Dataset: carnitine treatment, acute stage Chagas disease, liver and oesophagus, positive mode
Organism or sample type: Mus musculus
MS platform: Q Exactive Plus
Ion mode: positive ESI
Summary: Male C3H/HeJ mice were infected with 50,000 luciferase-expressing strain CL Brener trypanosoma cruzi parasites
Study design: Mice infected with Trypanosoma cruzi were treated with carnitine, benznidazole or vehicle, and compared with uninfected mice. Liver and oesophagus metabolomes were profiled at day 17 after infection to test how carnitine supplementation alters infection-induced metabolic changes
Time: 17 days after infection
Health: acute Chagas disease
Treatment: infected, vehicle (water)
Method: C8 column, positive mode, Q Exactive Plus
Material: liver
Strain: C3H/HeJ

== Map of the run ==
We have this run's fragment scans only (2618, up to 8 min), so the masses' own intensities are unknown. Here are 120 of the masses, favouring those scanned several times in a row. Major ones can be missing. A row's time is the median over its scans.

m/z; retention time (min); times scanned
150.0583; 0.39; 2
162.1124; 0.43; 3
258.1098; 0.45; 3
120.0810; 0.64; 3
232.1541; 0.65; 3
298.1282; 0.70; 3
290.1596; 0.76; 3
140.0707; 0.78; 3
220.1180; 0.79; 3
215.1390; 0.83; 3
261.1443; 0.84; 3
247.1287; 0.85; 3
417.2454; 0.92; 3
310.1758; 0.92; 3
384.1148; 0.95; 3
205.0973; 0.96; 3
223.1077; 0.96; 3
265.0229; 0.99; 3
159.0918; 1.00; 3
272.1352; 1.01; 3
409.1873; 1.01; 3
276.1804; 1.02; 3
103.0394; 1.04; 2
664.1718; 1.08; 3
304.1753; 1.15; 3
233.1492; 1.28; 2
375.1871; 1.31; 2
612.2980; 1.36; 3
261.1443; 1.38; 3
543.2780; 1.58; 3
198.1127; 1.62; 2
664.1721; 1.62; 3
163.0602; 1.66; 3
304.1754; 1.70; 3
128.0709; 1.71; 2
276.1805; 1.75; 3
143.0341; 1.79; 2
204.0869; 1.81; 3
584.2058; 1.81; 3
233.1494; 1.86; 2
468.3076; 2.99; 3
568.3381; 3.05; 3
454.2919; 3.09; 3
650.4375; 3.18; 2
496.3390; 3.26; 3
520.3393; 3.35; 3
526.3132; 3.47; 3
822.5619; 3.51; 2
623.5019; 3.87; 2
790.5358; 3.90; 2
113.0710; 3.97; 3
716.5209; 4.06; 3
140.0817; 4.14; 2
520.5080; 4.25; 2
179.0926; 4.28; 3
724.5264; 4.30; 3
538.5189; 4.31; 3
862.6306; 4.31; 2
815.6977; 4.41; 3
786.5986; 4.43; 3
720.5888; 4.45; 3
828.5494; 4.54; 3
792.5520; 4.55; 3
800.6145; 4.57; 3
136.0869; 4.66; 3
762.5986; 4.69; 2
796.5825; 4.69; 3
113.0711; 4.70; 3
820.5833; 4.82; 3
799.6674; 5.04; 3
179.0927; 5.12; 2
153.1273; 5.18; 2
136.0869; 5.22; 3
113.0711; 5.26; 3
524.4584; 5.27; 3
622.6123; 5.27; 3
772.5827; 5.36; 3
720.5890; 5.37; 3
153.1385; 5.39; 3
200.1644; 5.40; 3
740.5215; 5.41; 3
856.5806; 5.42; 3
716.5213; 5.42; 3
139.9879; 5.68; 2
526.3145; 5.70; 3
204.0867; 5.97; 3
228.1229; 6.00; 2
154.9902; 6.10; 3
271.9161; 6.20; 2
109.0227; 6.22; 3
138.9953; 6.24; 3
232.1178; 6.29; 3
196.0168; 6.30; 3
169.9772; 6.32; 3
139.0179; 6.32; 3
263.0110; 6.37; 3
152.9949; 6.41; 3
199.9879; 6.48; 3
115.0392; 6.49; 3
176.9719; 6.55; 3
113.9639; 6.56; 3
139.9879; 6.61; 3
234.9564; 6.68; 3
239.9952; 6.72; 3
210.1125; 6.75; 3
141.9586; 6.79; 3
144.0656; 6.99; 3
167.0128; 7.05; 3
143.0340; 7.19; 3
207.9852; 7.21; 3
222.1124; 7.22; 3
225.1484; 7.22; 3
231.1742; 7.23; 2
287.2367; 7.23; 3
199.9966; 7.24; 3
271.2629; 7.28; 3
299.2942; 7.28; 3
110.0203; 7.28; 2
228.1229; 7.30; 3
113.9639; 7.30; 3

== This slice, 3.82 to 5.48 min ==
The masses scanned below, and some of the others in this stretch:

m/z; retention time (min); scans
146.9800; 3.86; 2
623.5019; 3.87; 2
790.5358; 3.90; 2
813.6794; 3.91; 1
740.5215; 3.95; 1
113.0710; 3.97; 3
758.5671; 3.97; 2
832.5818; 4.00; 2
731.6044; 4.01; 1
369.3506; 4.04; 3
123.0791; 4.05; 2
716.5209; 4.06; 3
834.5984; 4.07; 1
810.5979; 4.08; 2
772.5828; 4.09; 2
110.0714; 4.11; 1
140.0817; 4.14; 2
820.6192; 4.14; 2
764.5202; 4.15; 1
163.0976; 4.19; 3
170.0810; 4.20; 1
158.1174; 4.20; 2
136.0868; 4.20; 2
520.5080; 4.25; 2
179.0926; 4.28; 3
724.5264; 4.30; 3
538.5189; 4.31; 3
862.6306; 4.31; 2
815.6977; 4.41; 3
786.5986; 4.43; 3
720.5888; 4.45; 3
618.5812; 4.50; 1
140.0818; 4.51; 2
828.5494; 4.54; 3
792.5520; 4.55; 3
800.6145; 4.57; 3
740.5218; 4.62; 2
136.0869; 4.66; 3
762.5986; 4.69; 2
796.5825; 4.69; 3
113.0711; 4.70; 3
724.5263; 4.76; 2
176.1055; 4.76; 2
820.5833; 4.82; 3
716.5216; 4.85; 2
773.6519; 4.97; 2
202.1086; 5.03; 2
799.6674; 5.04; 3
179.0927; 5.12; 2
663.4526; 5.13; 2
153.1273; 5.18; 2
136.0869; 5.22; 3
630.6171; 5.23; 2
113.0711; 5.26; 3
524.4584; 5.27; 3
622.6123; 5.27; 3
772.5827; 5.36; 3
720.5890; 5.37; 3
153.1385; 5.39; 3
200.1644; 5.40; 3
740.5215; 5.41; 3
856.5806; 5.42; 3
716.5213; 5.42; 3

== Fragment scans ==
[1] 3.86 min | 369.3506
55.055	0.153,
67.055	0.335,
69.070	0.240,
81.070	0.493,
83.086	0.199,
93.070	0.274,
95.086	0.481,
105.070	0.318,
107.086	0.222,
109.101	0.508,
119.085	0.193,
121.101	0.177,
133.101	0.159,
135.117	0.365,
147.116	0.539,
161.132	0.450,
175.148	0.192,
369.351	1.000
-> Composition C27H45+; not identified further. (p = 1.00). Class: Steroids and steroid derivatives.
Peaks: 55.055 C4H7+; 67.055 C5H7+; 69.070 C5H9+; 81.070 C6H9+; 83.086 C6H11+; 93.070 C7H9+; 95.086 C7H11+; 105.070 C8H9+; 107.086 C8H11+; 109.101 C8H13+; 119.085 C9H11+; 121.101 C9H13+; 133.101 C10H13+; 135.117 C10H15+; 147.116 C11H15+; 161.132 C12H17+; 175.148 C13H19+ loss of C14H26; 369.351 C27H45+ (precursor)

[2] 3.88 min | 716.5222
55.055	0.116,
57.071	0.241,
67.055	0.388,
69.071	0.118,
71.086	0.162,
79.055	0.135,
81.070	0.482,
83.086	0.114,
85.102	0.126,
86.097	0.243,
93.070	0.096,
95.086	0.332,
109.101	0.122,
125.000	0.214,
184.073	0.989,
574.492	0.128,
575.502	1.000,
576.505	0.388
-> Composition C39H75NO8P+; not identified further. (p = 0.99).
Peaks: 55.055 C4H7+; 57.071 C4H9+; 67.055 C5H7+; 69.071 C5H9+; 71.086 C5H11+; 79.055 C6H7+; 81.070 C6H9+; 83.086 C6H11+; 85.102 C6H13+; 86.097 C5H12N+; 93.070 C7H9+; 95.086 C7H11+; 109.101 C8H13+; 125.000 C2H6O4P+; 184.073 C5H15NO4P+; 575.502 C37H67O4+ loss of C2H8NO4P

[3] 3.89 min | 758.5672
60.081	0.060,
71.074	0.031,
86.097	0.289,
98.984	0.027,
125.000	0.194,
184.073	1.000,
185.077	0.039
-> Lipid: PC 34:2 (C42H80NO8P, [M+H]+).
Peaks: 60.081 C3H10N+; 86.097 C5H12N+; 125.000 C2H6O4P+; 184.073 C5H15NO4P+

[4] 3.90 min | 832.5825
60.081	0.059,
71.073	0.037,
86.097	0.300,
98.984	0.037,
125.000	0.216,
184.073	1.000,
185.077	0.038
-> PC 40:7, C48H82NO8P, [M+H]+; phosphatidylcholine by its class-specific fragments.
Peaks: 60.081 C3H10N+; 86.097 C5H12N+; 125.000 C2H6O4P+; 184.073 C5H15NO4P+

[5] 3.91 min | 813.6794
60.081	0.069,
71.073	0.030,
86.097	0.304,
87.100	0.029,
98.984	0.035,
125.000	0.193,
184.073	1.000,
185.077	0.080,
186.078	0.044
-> sphingomyelin; SM 42:2;O2; C47H93N2O6P; [M+H]+. Sum composition; the individual chains are not resolved.
Peaks: 60.081 C3H10N+; 86.097 C5H12N+; 125.000 C2H6O4P+; 184.073 C5H15NO4P+

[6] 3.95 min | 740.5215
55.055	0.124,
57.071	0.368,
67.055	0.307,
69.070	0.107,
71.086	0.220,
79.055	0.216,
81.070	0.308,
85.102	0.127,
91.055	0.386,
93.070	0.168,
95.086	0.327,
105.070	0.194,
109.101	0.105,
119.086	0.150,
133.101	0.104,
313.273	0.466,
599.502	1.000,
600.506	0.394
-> PE 36:4, C41H74NO8P, [M+H]+; phosphatidylethanolamine by its class-specific fragments. Sum composition; the individual chains are not resolved.
Peaks: 55.055 C4H7+; 57.071 C4H9+; 67.055 C5H7+; 69.070 C5H9+; 71.086 C5H11+; 79.055 C6H7+; 81.070 C6H9+; 85.102 C6H13+; 91.055 C7H7+; 93.070 C7H9+; 95.086 C7H11+; 105.070 C8H9+; 109.101 C8H13+; 119.086 C9H11+; 133.101 C10H13+; 313.273 C19H37O3+; 599.502 C39H67O4+ loss of C2H8NO4P

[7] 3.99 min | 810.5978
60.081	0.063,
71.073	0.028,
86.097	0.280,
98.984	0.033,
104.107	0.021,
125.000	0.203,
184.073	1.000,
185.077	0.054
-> [M+H]+ of PC 38:4, C46H84NO8P (rule-based lipid annotation).
Peaks: 60.081 C3H10N+; 86.097 C5H12N+; 125.000 C2H6O4P+; 184.073 C5H15NO4P+

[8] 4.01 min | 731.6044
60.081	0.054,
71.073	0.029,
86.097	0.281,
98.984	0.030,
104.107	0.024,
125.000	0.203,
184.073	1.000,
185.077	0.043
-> Lipid: SM 36:1;O2 (C41H83N2O6P, [M+H]+). Only the total of carbons and double bonds is known.
Peaks: 60.081 C3H10N+; 86.097 C5H12N+; 125.000 C2H6O4P+; 184.073 C5H15NO4P+

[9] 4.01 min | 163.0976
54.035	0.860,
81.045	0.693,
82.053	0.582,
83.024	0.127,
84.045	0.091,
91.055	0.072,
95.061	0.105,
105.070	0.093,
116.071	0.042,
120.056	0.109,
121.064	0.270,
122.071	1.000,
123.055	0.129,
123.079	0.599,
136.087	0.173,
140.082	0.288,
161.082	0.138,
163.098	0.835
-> Composition C8H11N4+; not identified further. (p = 1.00).
Peaks: 54.035 C3H4N+ loss of C5H7N3; 81.045 C4H5N2+ loss of C4H6N2; 95.061 C5H7N2+ loss of C3H4N2; 120.056 C6H6N3+ loss of C2H5N; 121.064 C6H7N3+•; 122.071 C6H8N3+ loss of C2H3N; 123.079 C6H9N3+•; 136.087 C7H10N3+ loss of HCN; 163.098 C8H11N4+ (precursor)

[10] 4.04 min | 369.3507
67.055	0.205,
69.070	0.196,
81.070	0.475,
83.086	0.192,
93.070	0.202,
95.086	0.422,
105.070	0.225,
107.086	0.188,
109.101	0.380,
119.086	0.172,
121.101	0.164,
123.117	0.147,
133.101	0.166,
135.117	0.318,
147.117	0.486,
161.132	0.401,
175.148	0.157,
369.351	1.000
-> Composition C27H45+; not identified further. (p = 1.00). Class: Steroids and steroid derivatives.
Peaks: 67.055 C5H7+; 69.070 C5H9+; 81.070 C6H9+; 83.086 C6H11+; 93.070 C7H9+; 95.086 C7H11+; 105.070 C8H9+; 107.086 C8H11+; 109.101 C8H13+; 119.086 C9H11+; 121.101 C9H13+; 123.117 C9H15+; 133.101 C10H13+; 135.117 C10H15+; 147.117 C11H15+; 161.132 C12H17+; 175.148 C13H19+ loss of C14H26; 369.351 C27H45+ (precursor)

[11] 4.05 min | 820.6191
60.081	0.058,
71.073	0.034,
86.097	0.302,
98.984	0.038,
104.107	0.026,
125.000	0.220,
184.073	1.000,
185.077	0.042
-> [M+H]+ of PC O-40:6, C48H86NO7P (rule-based lipid annotation). Only the total of carbons and double bonds is known.
Peaks: 60.081 C3H10N+; 86.097 C5H12N+; 125.000 C2H6O4P+; 184.073 C5H15NO4P+

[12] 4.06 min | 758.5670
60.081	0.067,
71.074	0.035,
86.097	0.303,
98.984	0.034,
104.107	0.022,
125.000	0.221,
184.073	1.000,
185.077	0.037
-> [M+H]+ of PC 34:2, C42H80NO8P (rule-based lipid annotation).
Peaks: 60.081 C3H10N+; 86.097 C5H12N+; 125.000 C2H6O4P+; 184.073 C5H15NO4P+

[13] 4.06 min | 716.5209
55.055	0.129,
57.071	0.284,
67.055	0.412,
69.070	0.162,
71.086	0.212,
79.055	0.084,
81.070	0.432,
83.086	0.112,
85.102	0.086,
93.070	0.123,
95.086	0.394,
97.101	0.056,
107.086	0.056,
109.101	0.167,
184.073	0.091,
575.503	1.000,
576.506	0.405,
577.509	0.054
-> Composition C39H75NO8P+; not identified further. (p = 1.00). Class: Glycerophospholipids.
Peaks: 55.055 C4H7+; 57.071 C4H9+; 67.055 C5H7+; 69.070 C5H9+; 71.086 C5H11+; 79.055 C6H7+; 81.070 C6H9+; 83.086 C6H11+; 85.102 C6H13+; 93.070 C7H9+; 95.086 C7H11+; 97.101 C7H13+; 107.086 C8H11+; 109.101 C8H13+; 184.073 C5H15NO4P+; 575.503 C37H67O4+ loss of C2H8NO4P

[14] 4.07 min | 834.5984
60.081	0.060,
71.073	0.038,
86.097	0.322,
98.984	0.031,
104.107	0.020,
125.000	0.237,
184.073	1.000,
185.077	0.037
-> PC 40:6, C48H84NO8P, [M+H]+; phosphatidylcholine by its class-specific fragments.
Peaks: 60.081 C3H10N+; 86.097 C5H12N+; 125.000 C2H6O4P+; 184.073 C5H15NO4P+

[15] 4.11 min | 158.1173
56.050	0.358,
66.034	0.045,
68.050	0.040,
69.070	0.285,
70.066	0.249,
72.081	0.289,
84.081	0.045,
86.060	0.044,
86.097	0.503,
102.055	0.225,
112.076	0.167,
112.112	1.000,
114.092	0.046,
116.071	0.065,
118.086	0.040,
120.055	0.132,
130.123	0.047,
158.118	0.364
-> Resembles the [M+H]+ spectrum of 1-(dimethylamino)cyclopropanecarboxylic acid (CN(C)C1(C(=O)O)CC1, m/z 130.0863); the precursor differs by +C2H4. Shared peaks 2, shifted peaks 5. Likely C8H15NO2, observed as [M+H]+. The formula is firmer than the structure.
Peaks: 56.050 C3H6N+ loss of C5H10O2; 68.050 C4H6N+ loss of C4H10O2; 69.070 C5H9+ loss of C3H7NO2; 70.066 C4H8N+ loss of C4H8O2; 72.081 C4H10N+ loss of C4H6O2; 84.081 C5H10N+ loss of C3H6O2; 86.097 C5H12N+ loss of C3H4O2; 112.112 C7H14N+ loss of CH2O2; 158.118 C8H16NO2+ (precursor)

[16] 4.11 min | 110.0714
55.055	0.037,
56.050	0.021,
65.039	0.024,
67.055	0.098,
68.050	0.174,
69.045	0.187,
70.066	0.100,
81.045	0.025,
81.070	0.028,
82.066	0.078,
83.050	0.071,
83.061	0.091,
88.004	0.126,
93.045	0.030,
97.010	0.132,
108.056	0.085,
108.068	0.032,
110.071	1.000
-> Composition C5H8N3+; not identified further. (p = 0.99).
Peaks: 55.055 C4H7+ loss of CHN3; 56.050 C3H6N+ loss of C2H2N2; 68.050 C4H6N+ loss of CH2N2; 69.045 C3H5N2+ loss of C2H3N; 70.066 C4H8N+ loss of CN2; 81.045 C4H5N2+ loss of CH3N; 83.061 C4H7N2+ loss of HCN; 93.045 C5H5N2+ loss of NH3; 110.071 C5H8N3+ (precursor)

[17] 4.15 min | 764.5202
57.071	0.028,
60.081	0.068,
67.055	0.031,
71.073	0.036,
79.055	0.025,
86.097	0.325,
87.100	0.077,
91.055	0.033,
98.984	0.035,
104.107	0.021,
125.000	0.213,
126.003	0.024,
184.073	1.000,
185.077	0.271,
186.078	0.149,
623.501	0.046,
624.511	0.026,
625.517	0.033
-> Composition C41H76NNaO8P+; not identified further. (p = 0.98). Class: Glycerophospholipids. This ion alone may not settle the call.
Peaks: 60.081 C3H10N+; 86.097 C5H12N+; 623.501 C39H68NaO4+ loss of C2H8NO4P

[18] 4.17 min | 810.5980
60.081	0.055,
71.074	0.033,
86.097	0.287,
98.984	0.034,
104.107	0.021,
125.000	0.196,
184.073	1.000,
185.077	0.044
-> PC 38:4, C46H84NO8P, [M+H]+; phosphatidylcholine by its class-specific fragments.
Peaks: 60.081 C3H10N+; 86.097 C5H12N+; 125.000 C2H6O4P+; 184.073 C5H15NO4P+

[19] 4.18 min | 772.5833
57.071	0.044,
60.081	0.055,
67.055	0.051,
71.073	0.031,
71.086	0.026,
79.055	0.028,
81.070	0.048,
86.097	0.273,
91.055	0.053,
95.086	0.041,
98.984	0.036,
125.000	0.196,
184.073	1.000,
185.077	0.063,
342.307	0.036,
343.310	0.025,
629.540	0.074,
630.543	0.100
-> Composition C43H83NO8P+; not identified further. (p = 0.99). Class: Glycerophospholipids.
Peaks: 57.071 C4H9+; 60.081 C3H10N+; 67.055 C5H7+; 81.070 C6H9+; 86.097 C5H12N+; 91.055 C7H7+; 95.086 C7H11+; 125.000 C2H6O4P+; 184.073 C5H15NO4P+

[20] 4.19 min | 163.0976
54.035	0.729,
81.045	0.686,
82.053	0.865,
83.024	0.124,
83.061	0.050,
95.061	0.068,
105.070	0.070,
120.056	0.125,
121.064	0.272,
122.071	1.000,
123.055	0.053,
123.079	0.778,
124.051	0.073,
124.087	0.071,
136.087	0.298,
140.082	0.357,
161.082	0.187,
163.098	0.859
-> Composition C8H11N4+; not identified further. (p = 1.00).
Peaks: 54.035 C3H4N+ loss of C5H7N3; 81.045 C4H5N2+ loss of C4H6N2; 83.061 C4H7N2+ loss of C4H4N2; 95.061 C5H7N2+ loss of C3H4N2; 120.056 C6H6N3+ loss of C2H5N; 121.064 C6H7N3+•; 122.071 C6H8N3+ loss of C2H3N; 123.079 C6H9N3+•; 124.087 C6H10N3+ loss of C2HN; 136.087 C7H10N3+ loss of HCN; 163.098 C8H11N4+ (precursor)

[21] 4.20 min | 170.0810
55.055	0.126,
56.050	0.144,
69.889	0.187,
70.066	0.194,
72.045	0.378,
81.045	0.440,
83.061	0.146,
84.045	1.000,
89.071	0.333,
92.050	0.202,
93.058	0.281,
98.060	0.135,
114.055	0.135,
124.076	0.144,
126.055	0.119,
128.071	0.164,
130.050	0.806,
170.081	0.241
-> Composition C8H12NO3+; not identified further. (p = 0.97).
Peaks: 55.055 C4H7+ loss of C4H5NO3; 56.050 C3H6N+ loss of C5H6O3; 70.066 C4H8N+ loss of C4H4O3; 72.045 C3H6NO+ loss of C5H6O2; 84.045 C4H6NO+ loss of C4H6O2; 92.050 C6H6N+ loss of C2H6O3; 93.058 C6H7N+•; 98.060 C5H8NO+ loss of C3H4O2; 114.055 C5H8NO2+ loss of C3H4O; 124.076 C7H10NO+ loss of CH2O2; 126.055 C6H8NO2+ loss of C2H4O; 128.071 C6H10NO2+ loss of C2H2O; 130.050 C5H8NO3+ loss of C3H4; 170.081 C8H12NO3+ (precursor)
Chance of each structure for C8H11NO3 [M+H]+: prop-2-enyl (2S)-5-oxopyrrolidine-2-carboxylate, C=CCOC(=O)C1CCC(=O)N1 (0.19); other (0.81)

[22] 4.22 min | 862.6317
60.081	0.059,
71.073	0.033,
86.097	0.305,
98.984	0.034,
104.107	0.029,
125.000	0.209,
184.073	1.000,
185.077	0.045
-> Fragments are those of a phosphatidylcholine. Mass fits PC 42:6, C50H88NO8P, as [M+H]+. Only the total of carbons and double bonds is known.
Peaks: 60.081 C3H10N+; 86.097 C5H12N+; 125.000 C2H6O4P+; 184.073 C5H15NO4P+

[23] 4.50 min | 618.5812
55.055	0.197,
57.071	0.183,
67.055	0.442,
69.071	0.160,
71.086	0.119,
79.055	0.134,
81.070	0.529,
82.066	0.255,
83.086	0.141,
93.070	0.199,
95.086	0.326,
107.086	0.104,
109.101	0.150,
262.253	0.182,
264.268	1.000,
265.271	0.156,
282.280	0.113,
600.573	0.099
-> The fragments point to ceramide: Cer 18:1;O2/22:2, C40H75NO3, [M+H]+.
Peaks: 55.055 C4H7+; 57.071 C4H9+; 67.055 C5H7+; 69.071 C5H9+; 71.086 C5H11+; 79.055 C6H7+; 81.070 C6H9+; 82.066 C5H8N+; 83.086 C6H11+; 93.070 C7H9+; 95.086 C7H11+; 107.086 C8H11+; 109.101 C8H13+; 262.253 C18H32N+; 264.268 C18H34N+; 282.280 C18H36NO+; 600.573 C40H74NO2+ loss of H2O

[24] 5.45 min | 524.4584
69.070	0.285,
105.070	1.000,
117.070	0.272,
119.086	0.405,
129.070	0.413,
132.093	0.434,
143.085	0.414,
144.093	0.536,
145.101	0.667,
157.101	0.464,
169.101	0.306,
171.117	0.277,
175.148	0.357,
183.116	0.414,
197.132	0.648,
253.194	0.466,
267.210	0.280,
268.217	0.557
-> Formula candidates: C32H63NO2P+ 0.09. Fragments with one fitting formula: 171.117 C13H15+, 169.101 C13H13+, 157.101 C12H13+, 145.101 C11H13+, 143.085 C11H11+, 129.070 C10H9+, 119.086 C9H11+, 117.070 C9H9+, 105.070 C8H9+, 69.070 C5H9+.

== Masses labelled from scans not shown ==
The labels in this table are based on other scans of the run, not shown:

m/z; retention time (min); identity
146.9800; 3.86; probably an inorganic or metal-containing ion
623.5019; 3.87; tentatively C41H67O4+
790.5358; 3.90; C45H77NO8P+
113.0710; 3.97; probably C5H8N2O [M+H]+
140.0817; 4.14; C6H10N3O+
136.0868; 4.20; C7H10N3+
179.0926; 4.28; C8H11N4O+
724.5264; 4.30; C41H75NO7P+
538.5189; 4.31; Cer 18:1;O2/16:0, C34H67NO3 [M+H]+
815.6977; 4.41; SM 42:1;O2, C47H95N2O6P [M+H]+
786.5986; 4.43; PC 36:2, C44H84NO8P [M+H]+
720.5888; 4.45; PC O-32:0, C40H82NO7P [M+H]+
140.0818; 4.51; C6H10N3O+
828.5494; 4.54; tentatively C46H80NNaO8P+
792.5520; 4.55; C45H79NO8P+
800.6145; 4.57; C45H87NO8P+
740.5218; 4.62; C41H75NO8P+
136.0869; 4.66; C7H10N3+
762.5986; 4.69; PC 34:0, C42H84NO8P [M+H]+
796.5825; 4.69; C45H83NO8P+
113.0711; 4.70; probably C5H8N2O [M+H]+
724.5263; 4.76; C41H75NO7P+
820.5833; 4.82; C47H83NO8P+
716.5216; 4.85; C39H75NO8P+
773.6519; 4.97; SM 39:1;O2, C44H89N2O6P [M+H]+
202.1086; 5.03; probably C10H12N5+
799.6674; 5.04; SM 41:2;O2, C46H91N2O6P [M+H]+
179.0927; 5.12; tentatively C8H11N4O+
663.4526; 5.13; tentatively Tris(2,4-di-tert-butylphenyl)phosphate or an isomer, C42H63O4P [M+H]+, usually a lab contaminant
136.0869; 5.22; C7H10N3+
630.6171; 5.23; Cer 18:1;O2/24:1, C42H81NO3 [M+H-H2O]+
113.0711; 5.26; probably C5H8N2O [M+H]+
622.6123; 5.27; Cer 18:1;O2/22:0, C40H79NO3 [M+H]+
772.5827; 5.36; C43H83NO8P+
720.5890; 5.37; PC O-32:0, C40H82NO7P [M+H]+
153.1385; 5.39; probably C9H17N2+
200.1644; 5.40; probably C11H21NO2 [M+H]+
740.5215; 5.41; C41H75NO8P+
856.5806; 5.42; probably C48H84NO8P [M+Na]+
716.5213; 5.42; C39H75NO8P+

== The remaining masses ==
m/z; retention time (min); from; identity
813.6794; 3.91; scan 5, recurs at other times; SM 42:2;O2, C47H93N2O6P [M+H]+ (perhaps background, or a peak's tail)
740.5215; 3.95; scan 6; PE 36:4, C41H74NO8P [M+H]+
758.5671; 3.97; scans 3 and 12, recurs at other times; PC 34:2, C42H80NO8P [M+H]+ (perhaps background, or a peak's tail)
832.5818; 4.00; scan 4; PC 40:7, C48H82NO8P [M+H]+
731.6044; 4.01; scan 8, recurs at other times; SM 36:1;O2, C41H83N2O6P [M+H]+ (perhaps background, or a peak's tail)
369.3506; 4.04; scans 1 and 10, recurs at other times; C27H45+ (perhaps background, or a peak's tail)
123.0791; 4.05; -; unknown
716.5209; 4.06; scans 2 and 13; C39H75NO8P+
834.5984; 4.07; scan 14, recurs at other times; PC 40:6, C48H84NO8P [M+H]+ (perhaps background, or a peak's tail)
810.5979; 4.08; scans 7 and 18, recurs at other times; PC 38:4, C46H84NO8P [M+H]+ (perhaps background, or a peak's tail)
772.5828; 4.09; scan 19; C43H83NO8P+
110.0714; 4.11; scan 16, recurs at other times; C5H8N3+ (perhaps background, or a peak's tail)
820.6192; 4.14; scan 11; PC O-40:6, C48H86NO7P [M+H]+
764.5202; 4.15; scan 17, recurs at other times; probably C41H76NNaO8P+ (perhaps background, or a peak's tail)
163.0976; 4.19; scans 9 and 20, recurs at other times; C8H11N4+ (perhaps background, or a peak's tail)
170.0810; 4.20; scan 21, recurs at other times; C8H12NO3+ (perhaps background, or a peak's tail)
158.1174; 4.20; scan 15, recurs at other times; probably C8H15NO2 [M+H]+ (perhaps background, or a peak's tail)
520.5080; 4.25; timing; probably [M+H-H2O]+ of the molecule that gives 538.5189 (Cer 18:1;O2/16:0)
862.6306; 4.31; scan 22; PC 42:6, C50H88NO8P [M+H]+
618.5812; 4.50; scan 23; Cer 18:1;O2/22:2, C40H75NO3 [M+H]+
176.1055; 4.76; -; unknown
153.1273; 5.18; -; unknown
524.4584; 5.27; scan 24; unknown

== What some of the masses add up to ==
- At 4.31 min, 2 masses probably come from one molecule, Cer 18:1;O2/16:0 (C34H67NO3): 538.5189 [M+H]+ and 520.5080 [M+H-H2O]+.